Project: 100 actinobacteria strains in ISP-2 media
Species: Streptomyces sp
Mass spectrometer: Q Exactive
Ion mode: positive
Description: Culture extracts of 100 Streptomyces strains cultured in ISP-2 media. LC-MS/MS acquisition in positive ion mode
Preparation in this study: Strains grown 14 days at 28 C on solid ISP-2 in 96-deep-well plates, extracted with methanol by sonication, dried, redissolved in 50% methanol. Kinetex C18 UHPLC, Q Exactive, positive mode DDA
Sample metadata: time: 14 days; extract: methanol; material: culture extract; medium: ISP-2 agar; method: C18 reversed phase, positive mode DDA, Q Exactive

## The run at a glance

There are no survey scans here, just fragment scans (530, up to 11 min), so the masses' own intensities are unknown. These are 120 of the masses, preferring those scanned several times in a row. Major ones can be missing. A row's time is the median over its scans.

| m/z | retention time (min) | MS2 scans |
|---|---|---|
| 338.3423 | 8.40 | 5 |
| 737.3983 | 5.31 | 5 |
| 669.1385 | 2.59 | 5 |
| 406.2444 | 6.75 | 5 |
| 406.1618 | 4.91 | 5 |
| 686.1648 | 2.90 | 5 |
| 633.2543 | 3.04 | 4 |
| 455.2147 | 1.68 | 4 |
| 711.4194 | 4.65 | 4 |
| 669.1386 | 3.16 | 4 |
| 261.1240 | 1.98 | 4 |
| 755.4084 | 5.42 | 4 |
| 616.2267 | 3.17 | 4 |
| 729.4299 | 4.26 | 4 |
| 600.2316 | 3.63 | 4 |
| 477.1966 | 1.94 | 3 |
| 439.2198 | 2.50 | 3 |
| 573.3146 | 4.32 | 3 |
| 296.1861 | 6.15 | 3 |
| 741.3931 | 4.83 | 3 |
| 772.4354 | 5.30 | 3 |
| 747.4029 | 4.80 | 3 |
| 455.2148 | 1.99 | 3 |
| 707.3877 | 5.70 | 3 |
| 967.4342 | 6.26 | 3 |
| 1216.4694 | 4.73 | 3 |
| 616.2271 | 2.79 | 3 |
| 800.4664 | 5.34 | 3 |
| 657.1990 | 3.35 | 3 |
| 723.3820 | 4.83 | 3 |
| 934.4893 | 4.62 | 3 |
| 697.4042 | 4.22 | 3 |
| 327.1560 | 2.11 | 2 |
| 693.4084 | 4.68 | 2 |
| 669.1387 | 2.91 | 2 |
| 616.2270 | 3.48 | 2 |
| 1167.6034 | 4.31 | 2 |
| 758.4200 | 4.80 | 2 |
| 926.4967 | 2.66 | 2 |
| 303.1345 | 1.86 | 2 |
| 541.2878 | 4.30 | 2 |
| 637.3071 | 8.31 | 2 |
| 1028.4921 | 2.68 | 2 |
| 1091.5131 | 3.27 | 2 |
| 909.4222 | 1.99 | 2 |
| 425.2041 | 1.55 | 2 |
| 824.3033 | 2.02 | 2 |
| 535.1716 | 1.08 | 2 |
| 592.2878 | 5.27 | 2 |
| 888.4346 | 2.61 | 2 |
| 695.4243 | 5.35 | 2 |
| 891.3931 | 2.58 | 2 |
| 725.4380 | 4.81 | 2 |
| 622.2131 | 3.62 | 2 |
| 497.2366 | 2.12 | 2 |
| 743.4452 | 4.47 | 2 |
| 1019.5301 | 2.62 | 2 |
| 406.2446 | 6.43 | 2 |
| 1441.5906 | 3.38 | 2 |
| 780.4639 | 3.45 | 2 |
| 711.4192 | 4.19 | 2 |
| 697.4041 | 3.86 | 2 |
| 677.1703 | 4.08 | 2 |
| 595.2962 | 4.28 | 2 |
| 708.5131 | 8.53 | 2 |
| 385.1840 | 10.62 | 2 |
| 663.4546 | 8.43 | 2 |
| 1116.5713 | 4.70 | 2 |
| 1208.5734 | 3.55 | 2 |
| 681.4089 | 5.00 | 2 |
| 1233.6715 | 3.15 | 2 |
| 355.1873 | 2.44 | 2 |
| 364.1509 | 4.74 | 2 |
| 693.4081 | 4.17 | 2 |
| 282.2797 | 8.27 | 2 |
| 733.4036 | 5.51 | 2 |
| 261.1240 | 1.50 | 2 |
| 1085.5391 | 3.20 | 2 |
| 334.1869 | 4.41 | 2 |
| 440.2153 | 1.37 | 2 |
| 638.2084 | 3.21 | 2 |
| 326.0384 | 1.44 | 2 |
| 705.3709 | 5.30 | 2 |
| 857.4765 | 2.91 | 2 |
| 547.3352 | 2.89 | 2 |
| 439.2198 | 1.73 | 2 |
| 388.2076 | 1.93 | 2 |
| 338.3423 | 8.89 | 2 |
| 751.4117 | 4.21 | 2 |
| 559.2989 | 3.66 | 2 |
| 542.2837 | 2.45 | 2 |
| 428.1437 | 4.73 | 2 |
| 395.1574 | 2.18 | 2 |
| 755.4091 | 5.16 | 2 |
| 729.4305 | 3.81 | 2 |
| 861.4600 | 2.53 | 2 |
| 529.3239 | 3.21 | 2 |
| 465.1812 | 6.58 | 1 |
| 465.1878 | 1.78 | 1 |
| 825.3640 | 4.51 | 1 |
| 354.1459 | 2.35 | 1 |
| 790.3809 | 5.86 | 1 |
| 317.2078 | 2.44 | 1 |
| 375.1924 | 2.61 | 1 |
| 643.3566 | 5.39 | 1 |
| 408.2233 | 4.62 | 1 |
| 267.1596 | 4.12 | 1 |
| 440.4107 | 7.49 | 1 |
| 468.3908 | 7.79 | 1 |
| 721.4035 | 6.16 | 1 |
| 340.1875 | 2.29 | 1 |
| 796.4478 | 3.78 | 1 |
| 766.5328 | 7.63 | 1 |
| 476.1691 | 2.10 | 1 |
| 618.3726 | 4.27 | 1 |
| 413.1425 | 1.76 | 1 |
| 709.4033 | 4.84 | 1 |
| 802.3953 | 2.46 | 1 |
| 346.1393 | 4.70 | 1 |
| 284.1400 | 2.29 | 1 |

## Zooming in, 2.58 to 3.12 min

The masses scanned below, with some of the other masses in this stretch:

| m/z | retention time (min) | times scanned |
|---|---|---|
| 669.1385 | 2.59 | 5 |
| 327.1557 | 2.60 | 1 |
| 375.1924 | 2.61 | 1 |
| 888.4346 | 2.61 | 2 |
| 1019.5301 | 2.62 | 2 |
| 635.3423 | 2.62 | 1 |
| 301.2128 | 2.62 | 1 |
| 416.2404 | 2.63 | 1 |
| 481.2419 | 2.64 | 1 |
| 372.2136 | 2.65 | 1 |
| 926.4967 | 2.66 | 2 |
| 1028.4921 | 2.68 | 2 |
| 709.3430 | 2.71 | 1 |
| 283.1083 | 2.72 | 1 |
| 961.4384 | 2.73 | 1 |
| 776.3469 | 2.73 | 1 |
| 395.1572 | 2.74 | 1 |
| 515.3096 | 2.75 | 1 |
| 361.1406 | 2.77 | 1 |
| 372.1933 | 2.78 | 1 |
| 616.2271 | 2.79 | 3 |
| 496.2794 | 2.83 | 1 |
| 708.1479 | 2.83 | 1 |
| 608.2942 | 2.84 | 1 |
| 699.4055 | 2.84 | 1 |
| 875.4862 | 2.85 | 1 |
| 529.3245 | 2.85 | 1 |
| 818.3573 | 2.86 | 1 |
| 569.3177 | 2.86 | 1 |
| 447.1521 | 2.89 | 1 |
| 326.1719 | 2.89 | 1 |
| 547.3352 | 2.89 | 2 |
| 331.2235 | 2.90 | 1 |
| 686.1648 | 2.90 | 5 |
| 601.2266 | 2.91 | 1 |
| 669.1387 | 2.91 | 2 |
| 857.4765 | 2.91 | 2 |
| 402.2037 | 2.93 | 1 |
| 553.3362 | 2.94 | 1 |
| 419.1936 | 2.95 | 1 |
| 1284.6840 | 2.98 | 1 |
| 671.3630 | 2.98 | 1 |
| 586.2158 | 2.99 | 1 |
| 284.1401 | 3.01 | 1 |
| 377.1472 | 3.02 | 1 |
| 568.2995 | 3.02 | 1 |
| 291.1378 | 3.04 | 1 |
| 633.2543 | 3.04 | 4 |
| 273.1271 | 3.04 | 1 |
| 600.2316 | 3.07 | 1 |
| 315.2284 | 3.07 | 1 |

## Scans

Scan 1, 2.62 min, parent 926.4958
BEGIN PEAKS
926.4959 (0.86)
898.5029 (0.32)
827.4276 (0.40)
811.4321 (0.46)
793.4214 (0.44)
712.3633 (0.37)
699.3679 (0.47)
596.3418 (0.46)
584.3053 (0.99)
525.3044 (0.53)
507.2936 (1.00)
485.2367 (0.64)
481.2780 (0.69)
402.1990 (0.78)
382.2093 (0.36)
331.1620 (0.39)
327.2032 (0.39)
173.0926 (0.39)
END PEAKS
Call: Precursor loses CO to 898.5029.

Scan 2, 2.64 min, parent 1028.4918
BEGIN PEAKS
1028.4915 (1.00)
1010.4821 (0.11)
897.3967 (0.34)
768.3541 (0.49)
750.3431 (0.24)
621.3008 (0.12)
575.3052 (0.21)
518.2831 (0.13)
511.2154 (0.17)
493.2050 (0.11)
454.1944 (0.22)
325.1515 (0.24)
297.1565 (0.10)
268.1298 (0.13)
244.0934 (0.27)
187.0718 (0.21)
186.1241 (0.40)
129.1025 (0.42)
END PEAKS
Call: Precursor loses H2O to 1010.4821. Fragments with one fitting formula: 129.1025 C6H13N2O+.

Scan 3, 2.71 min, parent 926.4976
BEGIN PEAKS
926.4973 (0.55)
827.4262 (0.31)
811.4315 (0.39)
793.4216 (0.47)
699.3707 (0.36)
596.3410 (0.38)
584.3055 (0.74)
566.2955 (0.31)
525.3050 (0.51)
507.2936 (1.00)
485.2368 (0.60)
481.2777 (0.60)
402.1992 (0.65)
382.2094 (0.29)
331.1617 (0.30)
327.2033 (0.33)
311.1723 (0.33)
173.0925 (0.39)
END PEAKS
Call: No confident match or formula.

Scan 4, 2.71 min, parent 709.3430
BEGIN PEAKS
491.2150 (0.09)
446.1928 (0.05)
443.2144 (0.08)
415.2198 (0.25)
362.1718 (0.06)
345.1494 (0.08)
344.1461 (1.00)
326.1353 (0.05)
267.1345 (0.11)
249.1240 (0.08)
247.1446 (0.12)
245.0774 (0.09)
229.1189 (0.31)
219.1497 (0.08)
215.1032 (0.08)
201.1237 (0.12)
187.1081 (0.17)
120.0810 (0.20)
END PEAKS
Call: Likely formula C32H48N6O12 ([M+H]+, ion C32H49N6O12+). Likely class: Carboxylic acids and derivatives.
Peak assignments:
- 120.0810 C8H10N+
- 187.1081 C8H15N2O3+
- 201.1237 C9H17N2O3+
- 219.1497 C13H19N2O+
- 247.1446 C14H19N2O2+
- 249.1240 C13H17N2O3+
- 326.1353 C14H20N3O6+
- 344.1461 C14H22N3O7+
- 362.1718 C18H24N3O5+
- 446.1928 C22H28N3O7+

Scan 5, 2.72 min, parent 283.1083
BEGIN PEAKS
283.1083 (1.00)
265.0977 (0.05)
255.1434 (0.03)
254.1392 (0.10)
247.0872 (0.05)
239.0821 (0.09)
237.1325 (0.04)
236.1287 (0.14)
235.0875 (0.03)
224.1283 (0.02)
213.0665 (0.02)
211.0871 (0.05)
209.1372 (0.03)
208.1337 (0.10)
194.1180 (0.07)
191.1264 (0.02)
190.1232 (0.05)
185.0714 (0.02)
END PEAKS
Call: Likely formula C16H14N2O3 ([M+H]+, ion C16H15N2O3+).

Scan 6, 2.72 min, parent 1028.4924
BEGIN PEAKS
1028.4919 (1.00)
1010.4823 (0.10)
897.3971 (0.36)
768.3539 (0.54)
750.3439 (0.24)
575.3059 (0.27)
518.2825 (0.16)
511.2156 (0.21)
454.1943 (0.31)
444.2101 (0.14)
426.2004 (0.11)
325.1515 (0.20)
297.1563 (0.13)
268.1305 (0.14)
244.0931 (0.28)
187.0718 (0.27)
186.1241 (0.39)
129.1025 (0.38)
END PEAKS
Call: Precursor loses H2O to 1010.4823. Fragments with one fitting formula: 129.1025 C6H13N2O+.

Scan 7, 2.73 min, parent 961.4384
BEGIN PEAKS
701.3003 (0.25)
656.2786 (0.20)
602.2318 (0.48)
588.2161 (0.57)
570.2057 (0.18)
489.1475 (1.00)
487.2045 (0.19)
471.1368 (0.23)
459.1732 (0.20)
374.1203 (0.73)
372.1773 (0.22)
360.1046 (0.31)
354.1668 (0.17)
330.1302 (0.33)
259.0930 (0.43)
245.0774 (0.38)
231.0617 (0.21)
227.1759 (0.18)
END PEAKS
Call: Best ion formula, uncertain: C40H65N8O19+.
Peak assignments:
- 227.1759 C12H23N2O2+

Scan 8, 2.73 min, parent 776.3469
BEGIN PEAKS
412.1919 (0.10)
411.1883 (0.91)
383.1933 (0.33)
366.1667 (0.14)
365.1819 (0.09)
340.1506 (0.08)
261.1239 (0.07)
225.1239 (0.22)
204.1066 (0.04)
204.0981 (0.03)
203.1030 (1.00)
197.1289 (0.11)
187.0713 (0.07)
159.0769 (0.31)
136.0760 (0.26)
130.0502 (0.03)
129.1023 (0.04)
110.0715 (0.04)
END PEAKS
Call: Likely formula C35H49N7O13 ([M+H]+, ion C35H50N7O13+). Likely class: Polypeptides.
Peak assignments:
- 136.0760 C8H10NO+
- 159.0769 C6H11N2O3+
- 187.0713 C7H11N2O4+
- 197.1289 C10H17N2O2+
- 225.1239 C11H17N2O3+
- 261.1239 C14H17N2O3+
Chance of each structure for C35H49N7O13 [M+H]+:
- 0.10 CC(C)CC(NC(=O)C1CCC(=O)N1)C(=O)NC(CC(=O)O)C(=O)NC(C)C(=O)NC(Cc1ccc(O)cc1)C(=O)N1CCCC1C(=O)NC(CO)C(=O)O (in silico)
- 0.90 not listed

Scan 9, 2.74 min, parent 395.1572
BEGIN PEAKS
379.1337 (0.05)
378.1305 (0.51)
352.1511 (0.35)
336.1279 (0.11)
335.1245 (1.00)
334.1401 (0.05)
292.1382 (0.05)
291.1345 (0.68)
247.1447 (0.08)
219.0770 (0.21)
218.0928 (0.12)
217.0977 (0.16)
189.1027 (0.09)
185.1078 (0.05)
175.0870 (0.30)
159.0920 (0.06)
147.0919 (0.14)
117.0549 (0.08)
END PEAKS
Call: Likely formula C17H22N4O7 ([M+H]+, ion C17H23N4O7+).
Peak assignments:
- 117.0549 C5H9O3+
- 147.0919 C9H11N2+
- 159.0920 C10H11N2+
- 175.0870 C10H11N2O+
- 185.1078 C12H13N2+
- 189.1027 C11H13N2O+
- 217.0977 C12H13N2O2+
- 218.0928 C11H12N3O2+
- 219.0770 C11H11N2O3+
- 247.1447 C14H19N2O2+
- 291.1345 C15H19N2O4+
- 334.1401 C16H20N3O5+ loss of CH3NO2
- 335.1245 C16H19N2O6+ loss of CH4N2O
- 352.1511 C16H22N3O6+ loss of HNCO
- 378.1305 C17H20N3O7+ loss of NH3
Chance of each structure for C17H22N4O7 [M+H]+:
- 0.11 Cc1cc2nc(C(=O)NC(N)=O)c(=O)n(CC(O)C(O)C(O)CO)c2cc1C (in silico)
- 0.89 not listed

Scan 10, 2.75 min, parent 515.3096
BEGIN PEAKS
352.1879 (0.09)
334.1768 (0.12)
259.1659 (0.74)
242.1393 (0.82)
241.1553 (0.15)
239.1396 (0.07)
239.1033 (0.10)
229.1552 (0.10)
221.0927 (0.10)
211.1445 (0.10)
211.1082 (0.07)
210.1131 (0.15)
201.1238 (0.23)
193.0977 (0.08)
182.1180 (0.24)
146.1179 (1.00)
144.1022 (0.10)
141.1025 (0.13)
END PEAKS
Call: Ranked ion formulas (unconfirmed): C29H43N2O6+ 0.23. Fragments with one fitting formula: 146.1179 C7H16NO2+, 144.1022 C7H14NO2+, 141.1025 C7H13N2O+.

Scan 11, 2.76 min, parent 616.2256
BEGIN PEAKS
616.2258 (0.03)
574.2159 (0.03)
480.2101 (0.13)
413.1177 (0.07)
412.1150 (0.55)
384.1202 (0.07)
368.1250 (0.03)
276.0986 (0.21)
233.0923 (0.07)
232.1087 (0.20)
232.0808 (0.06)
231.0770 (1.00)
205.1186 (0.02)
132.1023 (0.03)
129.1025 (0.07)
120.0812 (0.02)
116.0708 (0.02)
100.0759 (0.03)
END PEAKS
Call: Best ion formula, uncertain: C28H34N5O11+.
Peak assignments:
- 129.1025 C6H13N2O+
- 231.0770 C12H11N2O3+
- 232.1087 C12H14N3O2+
- 233.0923 C12H13N2O3+
- 276.0986 C13H14N3O4+
- 384.1202 C19H18N3O6+
- 412.1150 C20H18N3O7+
- 480.2101 C21H30N5O8+
- 616.2258 C28H34N5O11+ (precursor)

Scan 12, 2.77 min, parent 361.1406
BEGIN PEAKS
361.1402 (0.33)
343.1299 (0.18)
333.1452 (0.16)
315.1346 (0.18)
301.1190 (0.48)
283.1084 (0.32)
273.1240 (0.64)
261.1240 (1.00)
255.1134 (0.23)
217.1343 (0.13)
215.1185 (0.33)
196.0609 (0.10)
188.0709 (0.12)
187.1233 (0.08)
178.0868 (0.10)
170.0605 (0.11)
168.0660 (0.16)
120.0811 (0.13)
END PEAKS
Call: Best ion formula, uncertain: C18H21N2O6+.
Peak assignments:
- 120.0811 C8H10N+
- 168.0660 C8H10NO3+
- 170.0605 C11H8NO+
- 178.0868 C10H12NO2+
- 187.1233 C12H15N2+
- 188.0709 C11H10NO2+
- 196.0609 C9H10NO4+
- 215.1185 C13H15N2O+
- 217.1343 C13H17N2O+
- 255.1134 C15H15N2O2+
- 261.1240 C14H17N2O3+
- 273.1240 C15H17N2O3+ loss of C3H4O3
- 283.1084 C16H15N2O3+ loss of C2H6O3
- 301.1190 C16H17N2O4+ loss of C2H4O2
- 315.1346 C17H19N2O4+ loss of CH2O2
- 333.1452 C17H21N2O5+ loss of CO
- 343.1299 C18H19N2O5+ loss of H2O
- 361.1402 C18H21N2O6+ (precursor)
Chance of each structure for C18H20N2O6 [M+H]+:
- 0.14 C=CCN(C(=O)CCC(=O)O)C1CC(=O)N(c2ccc(OC)cc2)C1=O
- 0.86 not listed

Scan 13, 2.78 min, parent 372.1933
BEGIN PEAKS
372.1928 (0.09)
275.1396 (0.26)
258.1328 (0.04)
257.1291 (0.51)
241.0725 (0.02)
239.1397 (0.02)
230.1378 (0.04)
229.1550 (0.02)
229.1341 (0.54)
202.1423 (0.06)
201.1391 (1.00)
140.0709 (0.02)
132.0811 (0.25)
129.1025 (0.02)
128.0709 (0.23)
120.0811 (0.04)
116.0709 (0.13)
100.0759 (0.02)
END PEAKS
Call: Likely formula C20H25N3O4 ([M+H]+, ion C20H26N3O4+). Likely class: Carboxylic acids and derivatives.
Peak assignments:
- 116.0709 C5H10NO2+
- 128.0709 C6H10NO2+
- 132.0811 C9H10N+
- 201.1391 C13H17N2+
- 229.1341 C14H17N2O+
- 257.1291 C15H17N2O2+
- 275.1396 C15H19N2O3+ loss of C5H7NO
- 372.1928 C20H26N3O4+ (precursor)

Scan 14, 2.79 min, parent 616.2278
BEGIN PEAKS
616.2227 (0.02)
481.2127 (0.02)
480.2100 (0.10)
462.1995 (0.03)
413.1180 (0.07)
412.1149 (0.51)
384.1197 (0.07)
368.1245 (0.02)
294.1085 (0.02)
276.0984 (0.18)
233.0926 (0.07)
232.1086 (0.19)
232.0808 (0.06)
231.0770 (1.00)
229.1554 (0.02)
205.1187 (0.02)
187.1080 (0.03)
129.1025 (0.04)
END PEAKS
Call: Best ion formula, uncertain: C28H34N5O11+. Likely class: Carboxylic acids and derivatives.
Peak assignments:
- 231.0770 C12H11N2O3+
- 232.1086 C12H14N3O2+
- 233.0926 C12H13N2O3+
- 276.0984 C13H14N3O4+
- 384.1197 C19H18N3O6+
- 412.1149 C20H18N3O7+
- 480.2100 C21H30N5O8+
- 616.2227 C28H34N5O11+ (precursor)

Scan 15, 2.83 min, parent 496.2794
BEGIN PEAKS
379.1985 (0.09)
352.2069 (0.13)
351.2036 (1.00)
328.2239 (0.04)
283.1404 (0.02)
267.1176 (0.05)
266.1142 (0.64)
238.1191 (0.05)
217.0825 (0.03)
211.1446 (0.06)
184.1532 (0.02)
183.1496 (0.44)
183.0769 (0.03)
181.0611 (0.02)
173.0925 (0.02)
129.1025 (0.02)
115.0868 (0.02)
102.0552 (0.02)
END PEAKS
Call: Likely formula C23H37N5O7 ([M+H]+, ion C23H38N5O7+). Likely class: Polypeptides.
Peak assignments:
- 183.1496 C10H19N2O+
- 211.1446 C11H19N2O2+
- 238.1191 C11H16N3O3+
- 266.1142 C12H16N3O4+
- 328.2239 C16H30N3O4+
- 351.2036 C17H27N4O4+
- 379.1985 C18H27N4O5+
Chance of each structure for C23H37N5O7 [M+H]+:
- 0.15 CCC(C)C(NC(=O)C1CCCN1C(=O)CNC(=O)C1CCC(=O)N1)C(=O)NC(C(=O)O)C(C)C (in silico)
- 0.04 CC(C)CC(NC(=O)C1CCCN1C(=O)CNC(=O)C1CCC(=O)N1)C(=O)NC(C(=O)O)C(C)C (in silico)
- 0.81 not listed

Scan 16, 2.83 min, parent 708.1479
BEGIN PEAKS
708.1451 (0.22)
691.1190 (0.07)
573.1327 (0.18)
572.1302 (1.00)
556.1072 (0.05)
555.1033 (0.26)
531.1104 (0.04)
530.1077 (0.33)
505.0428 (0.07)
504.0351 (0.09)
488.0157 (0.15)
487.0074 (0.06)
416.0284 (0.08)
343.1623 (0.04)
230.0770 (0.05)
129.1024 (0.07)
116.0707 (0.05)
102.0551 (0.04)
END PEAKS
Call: Ranked ion formulas (unconfirmed): C24H30N5O20+ 0.23. Fragments with one fitting formula: 129.1024 C6H13N2O+.

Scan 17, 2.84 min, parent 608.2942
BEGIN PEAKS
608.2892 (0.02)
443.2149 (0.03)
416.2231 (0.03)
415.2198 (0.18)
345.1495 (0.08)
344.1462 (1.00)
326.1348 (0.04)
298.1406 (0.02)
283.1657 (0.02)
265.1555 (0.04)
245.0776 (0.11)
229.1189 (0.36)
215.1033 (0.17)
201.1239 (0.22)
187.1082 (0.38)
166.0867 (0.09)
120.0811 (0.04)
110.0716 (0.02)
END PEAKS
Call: Likely formula C28H41N5O10 ([M+H]+, ion C28H42N5O10+). Likely class: Carboxylic acids and derivatives.
Peak assignments:
- 120.0811 C8H10N+
- 166.0867 C9H12NO2+
- 187.1082 C8H15N2O3+
- 201.1239 C9H17N2O3+
- 215.1033 C9H15N2O4+
- 229.1189 C10H17N2O4+
- 245.0776 C9H13N2O6+
- 265.1555 C14H21N2O3+
- 344.1462 C14H22N3O7+
- 415.2198 C18H31N4O7+
- 608.2892 C28H42N5O10+ (precursor)

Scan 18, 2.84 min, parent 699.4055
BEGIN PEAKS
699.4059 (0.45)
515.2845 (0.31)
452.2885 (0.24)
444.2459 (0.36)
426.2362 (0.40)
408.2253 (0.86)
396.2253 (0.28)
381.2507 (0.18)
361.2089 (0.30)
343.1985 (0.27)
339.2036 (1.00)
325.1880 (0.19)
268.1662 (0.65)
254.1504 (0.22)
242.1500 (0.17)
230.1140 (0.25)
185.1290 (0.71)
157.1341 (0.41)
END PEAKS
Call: Ranked ion formulas (unconfirmed): C35H59N2O12+ 0.09. Fragments with one fitting formula: 157.1341 C8H17N2O+.

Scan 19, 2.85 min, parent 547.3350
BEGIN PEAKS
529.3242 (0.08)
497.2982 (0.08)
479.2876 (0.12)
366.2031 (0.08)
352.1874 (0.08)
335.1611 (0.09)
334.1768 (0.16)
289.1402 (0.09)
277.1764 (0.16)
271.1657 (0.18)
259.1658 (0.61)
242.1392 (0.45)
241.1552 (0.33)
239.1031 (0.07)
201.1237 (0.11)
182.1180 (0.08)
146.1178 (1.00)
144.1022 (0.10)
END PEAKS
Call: Ranked ion formulas (unconfirmed): C30H47N2O7+ 0.30; C28H48N2NaO7+ 0.26. Fragments with one fitting formula: 146.1178 C7H16NO2+, 144.1022 C7H14NO2+.

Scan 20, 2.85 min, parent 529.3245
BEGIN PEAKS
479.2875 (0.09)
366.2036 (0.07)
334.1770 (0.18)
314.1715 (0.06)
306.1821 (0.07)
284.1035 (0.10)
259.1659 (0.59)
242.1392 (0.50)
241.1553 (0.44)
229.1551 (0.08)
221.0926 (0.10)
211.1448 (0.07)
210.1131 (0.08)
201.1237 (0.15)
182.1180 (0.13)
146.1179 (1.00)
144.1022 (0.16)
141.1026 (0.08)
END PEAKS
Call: Fragments with one fitting formula: 146.1179 C7H16NO2+, 144.1022 C7H14NO2+, 141.1026 C7H13N2O+.

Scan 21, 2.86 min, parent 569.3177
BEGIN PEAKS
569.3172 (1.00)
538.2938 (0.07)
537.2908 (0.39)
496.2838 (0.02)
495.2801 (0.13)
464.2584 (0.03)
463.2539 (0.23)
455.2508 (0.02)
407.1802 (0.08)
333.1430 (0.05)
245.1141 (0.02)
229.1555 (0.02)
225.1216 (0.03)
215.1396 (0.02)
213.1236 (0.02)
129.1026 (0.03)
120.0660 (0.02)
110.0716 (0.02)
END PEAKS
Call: Ranked ion formulas (unconfirmed): C27H45N4O9+ 0.09. Precursor loses CH4O to 537.2908. Fragments with one fitting formula: 129.1026 C6H13N2O+.

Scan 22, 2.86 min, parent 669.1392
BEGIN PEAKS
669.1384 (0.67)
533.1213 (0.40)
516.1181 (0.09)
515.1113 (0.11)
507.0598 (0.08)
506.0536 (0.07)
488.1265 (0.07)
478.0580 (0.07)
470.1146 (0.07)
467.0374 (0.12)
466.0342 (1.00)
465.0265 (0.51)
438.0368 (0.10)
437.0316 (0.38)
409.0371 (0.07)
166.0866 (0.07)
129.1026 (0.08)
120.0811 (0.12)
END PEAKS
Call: Ranked ion formulas (unconfirmed): C31H29N2O13S+ 0.16. Fragments with one fitting formula: 129.1026 C6H13N2O+, 120.0811 C8H10N+.

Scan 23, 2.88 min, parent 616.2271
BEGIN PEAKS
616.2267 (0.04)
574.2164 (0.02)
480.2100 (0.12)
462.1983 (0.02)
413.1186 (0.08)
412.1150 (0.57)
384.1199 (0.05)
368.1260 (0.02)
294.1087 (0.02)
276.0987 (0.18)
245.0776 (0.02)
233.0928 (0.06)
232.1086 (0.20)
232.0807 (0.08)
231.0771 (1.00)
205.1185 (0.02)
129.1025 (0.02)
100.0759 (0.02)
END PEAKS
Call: Best ion formula, uncertain: C28H34N5O11+. Likely class: Carboxylic acids and derivatives.
Peak assignments:
- 231.0771 C12H11N2O3+
- 232.1086 C12H14N3O2+
- 233.0928 C12H13N2O3+
- 276.0987 C13H14N3O4+
- 384.1199 C19H18N3O6+
- 412.1150 C20H18N3O7+
- 480.2100 C21H30N5O8+
- 616.2267 C28H34N5O11+ (precursor)

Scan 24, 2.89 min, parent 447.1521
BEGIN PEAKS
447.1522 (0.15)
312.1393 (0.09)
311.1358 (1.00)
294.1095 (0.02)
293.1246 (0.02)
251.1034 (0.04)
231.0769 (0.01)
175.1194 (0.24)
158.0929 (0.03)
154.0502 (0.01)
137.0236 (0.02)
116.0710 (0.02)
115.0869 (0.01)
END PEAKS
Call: Best ion formula, uncertain: C23H24N2NaO6+. Another ion of the same compound would help confirm this.
Peak assignments:
- 311.1358 C16H20N2NaO3+
- 447.1522 C23H24N2NaO6+ (precursor)

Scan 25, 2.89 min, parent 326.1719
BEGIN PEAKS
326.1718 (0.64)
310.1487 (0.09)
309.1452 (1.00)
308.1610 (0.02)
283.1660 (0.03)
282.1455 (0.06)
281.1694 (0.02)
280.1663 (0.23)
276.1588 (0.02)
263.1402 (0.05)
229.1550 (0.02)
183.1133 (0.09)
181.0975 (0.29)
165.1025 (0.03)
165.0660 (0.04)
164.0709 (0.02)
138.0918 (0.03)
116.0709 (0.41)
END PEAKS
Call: Likely formula C15H23N3O5 ([M+H]+, ion C15H24N3O5+).
Peak assignments:
- 116.0709 C5H10NO2+
- 165.0660 C8H9N2O2+
- 181.0975 C9H13N2O2+
- 183.1133 C9H15N2O2+
- 263.1402 C14H19N2O3+ loss of CH5NO2
- 280.1663 C14H22N3O3+ loss of CH2O2
- 282.1455 C13H20N3O4+ loss of C2H4O
- 309.1452 C15H21N2O5+ loss of NH3
- 326.1718 C15H24N3O5+ (precursor)

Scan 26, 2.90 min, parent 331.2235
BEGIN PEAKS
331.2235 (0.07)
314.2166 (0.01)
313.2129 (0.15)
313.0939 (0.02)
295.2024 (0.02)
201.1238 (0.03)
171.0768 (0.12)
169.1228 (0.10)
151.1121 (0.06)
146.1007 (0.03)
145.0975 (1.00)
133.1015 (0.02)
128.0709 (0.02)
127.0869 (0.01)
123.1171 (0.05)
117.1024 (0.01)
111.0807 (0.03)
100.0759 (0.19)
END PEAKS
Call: Likely formula C16H30N2O5 ([M+H]+, ion C16H31N2O5+). Likely class: Carboxylic acids and derivatives.
Peak assignments:
- 100.0759 C5H10NO+
- 123.1171 C9H15+
- 145.0975 C6H13N2O2+
- 151.1121 C10H15O+
- 169.1228 C10H17O2+
- 171.0768 C7H11N2O3+
- 313.2129 C16H29N2O4+ loss of H2O
- 331.2235 C16H31N2O5+ (precursor)

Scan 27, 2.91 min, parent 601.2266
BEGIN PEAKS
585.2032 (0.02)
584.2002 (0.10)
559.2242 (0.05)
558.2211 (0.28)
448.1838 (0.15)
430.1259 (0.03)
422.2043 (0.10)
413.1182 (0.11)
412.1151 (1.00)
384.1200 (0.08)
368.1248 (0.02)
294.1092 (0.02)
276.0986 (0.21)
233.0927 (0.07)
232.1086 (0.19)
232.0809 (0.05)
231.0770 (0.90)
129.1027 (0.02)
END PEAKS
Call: Ranked ion formulas (unconfirmed): C32H33N4O8+ 0.15. Precursor loses HNCO to 558.2211.

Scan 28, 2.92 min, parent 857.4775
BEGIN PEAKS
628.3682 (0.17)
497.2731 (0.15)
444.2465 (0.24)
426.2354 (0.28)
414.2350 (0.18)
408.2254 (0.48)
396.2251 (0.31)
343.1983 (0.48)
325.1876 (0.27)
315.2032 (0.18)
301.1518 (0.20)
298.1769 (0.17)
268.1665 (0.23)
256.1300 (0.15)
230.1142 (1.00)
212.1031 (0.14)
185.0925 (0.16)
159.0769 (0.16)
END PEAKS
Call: No confident match or formula.

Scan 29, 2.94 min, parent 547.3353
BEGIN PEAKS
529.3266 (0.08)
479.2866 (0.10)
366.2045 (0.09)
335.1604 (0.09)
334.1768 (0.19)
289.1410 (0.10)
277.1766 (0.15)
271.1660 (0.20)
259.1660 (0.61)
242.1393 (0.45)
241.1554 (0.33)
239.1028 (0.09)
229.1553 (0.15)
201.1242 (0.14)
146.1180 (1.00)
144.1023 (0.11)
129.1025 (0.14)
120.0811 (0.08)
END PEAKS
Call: Ranked ion formulas (unconfirmed): C30H47N2O7+ 0.18. Fragments with one fitting formula: 146.1180 C7H16NO2+, 144.1023 C7H14NO2+, 129.1025 C6H13N2O+, 120.0811 C8H10N+.

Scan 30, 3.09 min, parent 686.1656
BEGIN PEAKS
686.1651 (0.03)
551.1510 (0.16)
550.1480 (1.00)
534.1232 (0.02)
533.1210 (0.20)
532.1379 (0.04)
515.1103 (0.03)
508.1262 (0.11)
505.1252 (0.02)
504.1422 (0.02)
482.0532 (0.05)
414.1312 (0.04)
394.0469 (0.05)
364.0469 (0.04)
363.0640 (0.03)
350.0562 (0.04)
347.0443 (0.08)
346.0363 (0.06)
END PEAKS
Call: Ranked ion formulas (unconfirmed): C39H28NO11+ 0.15.

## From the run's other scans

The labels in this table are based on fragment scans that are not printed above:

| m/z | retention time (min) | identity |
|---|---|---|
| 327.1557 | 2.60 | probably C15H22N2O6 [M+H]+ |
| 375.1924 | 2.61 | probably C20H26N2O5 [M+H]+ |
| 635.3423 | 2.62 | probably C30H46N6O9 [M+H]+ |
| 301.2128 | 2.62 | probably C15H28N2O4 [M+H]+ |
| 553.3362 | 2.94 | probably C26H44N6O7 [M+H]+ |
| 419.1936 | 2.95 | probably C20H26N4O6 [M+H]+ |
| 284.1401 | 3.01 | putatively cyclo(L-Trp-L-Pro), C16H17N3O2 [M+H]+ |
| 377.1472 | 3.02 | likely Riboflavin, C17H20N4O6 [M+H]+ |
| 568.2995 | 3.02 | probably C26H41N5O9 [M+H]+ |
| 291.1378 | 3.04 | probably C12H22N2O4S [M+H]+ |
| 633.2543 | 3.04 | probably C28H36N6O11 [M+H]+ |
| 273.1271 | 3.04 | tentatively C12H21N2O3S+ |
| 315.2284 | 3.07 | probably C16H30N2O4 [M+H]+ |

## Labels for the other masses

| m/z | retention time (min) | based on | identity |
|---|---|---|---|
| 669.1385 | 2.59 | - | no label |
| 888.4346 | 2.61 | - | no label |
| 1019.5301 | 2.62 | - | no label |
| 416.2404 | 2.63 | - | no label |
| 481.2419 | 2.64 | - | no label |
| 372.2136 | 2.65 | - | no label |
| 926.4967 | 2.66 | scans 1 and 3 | no label |
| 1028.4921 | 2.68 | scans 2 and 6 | no label |
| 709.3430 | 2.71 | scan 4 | probably C32H48N6O12 [M+H]+ |
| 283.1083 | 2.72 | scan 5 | probably C16H14N2O3 [M+H]+ |
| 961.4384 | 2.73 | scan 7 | tentatively C40H65N8O19+ |
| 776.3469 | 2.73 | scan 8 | probably C35H49N7O13 [M+H]+ |
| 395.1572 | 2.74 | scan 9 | probably C17H22N4O7 [M+H]+ |
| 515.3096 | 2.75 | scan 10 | no label |
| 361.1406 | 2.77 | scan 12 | tentatively C18H21N2O6+ |
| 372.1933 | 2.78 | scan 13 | probably C20H25N3O4 [M+H]+ |
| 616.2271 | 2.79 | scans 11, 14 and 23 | tentatively C28H34N5O11+ |
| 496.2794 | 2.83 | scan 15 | probably C23H37N5O7 [M+H]+ |
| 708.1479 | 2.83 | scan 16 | no label |
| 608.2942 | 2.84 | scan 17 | probably C28H41N5O10 [M+H]+ |
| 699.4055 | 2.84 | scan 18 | no label |
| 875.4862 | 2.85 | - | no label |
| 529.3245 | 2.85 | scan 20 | no label |
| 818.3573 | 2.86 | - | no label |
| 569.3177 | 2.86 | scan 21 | no label |
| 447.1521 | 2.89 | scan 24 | tentatively C23H24N2NaO6+ |
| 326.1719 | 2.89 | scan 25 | probably C15H23N3O5 [M+H]+ |
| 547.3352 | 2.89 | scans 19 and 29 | no label |
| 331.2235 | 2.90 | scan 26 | probably C16H30N2O5 [M+H]+ |
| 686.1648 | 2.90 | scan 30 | no label |
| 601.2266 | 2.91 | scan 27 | no label |
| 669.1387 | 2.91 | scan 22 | no label |
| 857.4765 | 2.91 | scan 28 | no label |
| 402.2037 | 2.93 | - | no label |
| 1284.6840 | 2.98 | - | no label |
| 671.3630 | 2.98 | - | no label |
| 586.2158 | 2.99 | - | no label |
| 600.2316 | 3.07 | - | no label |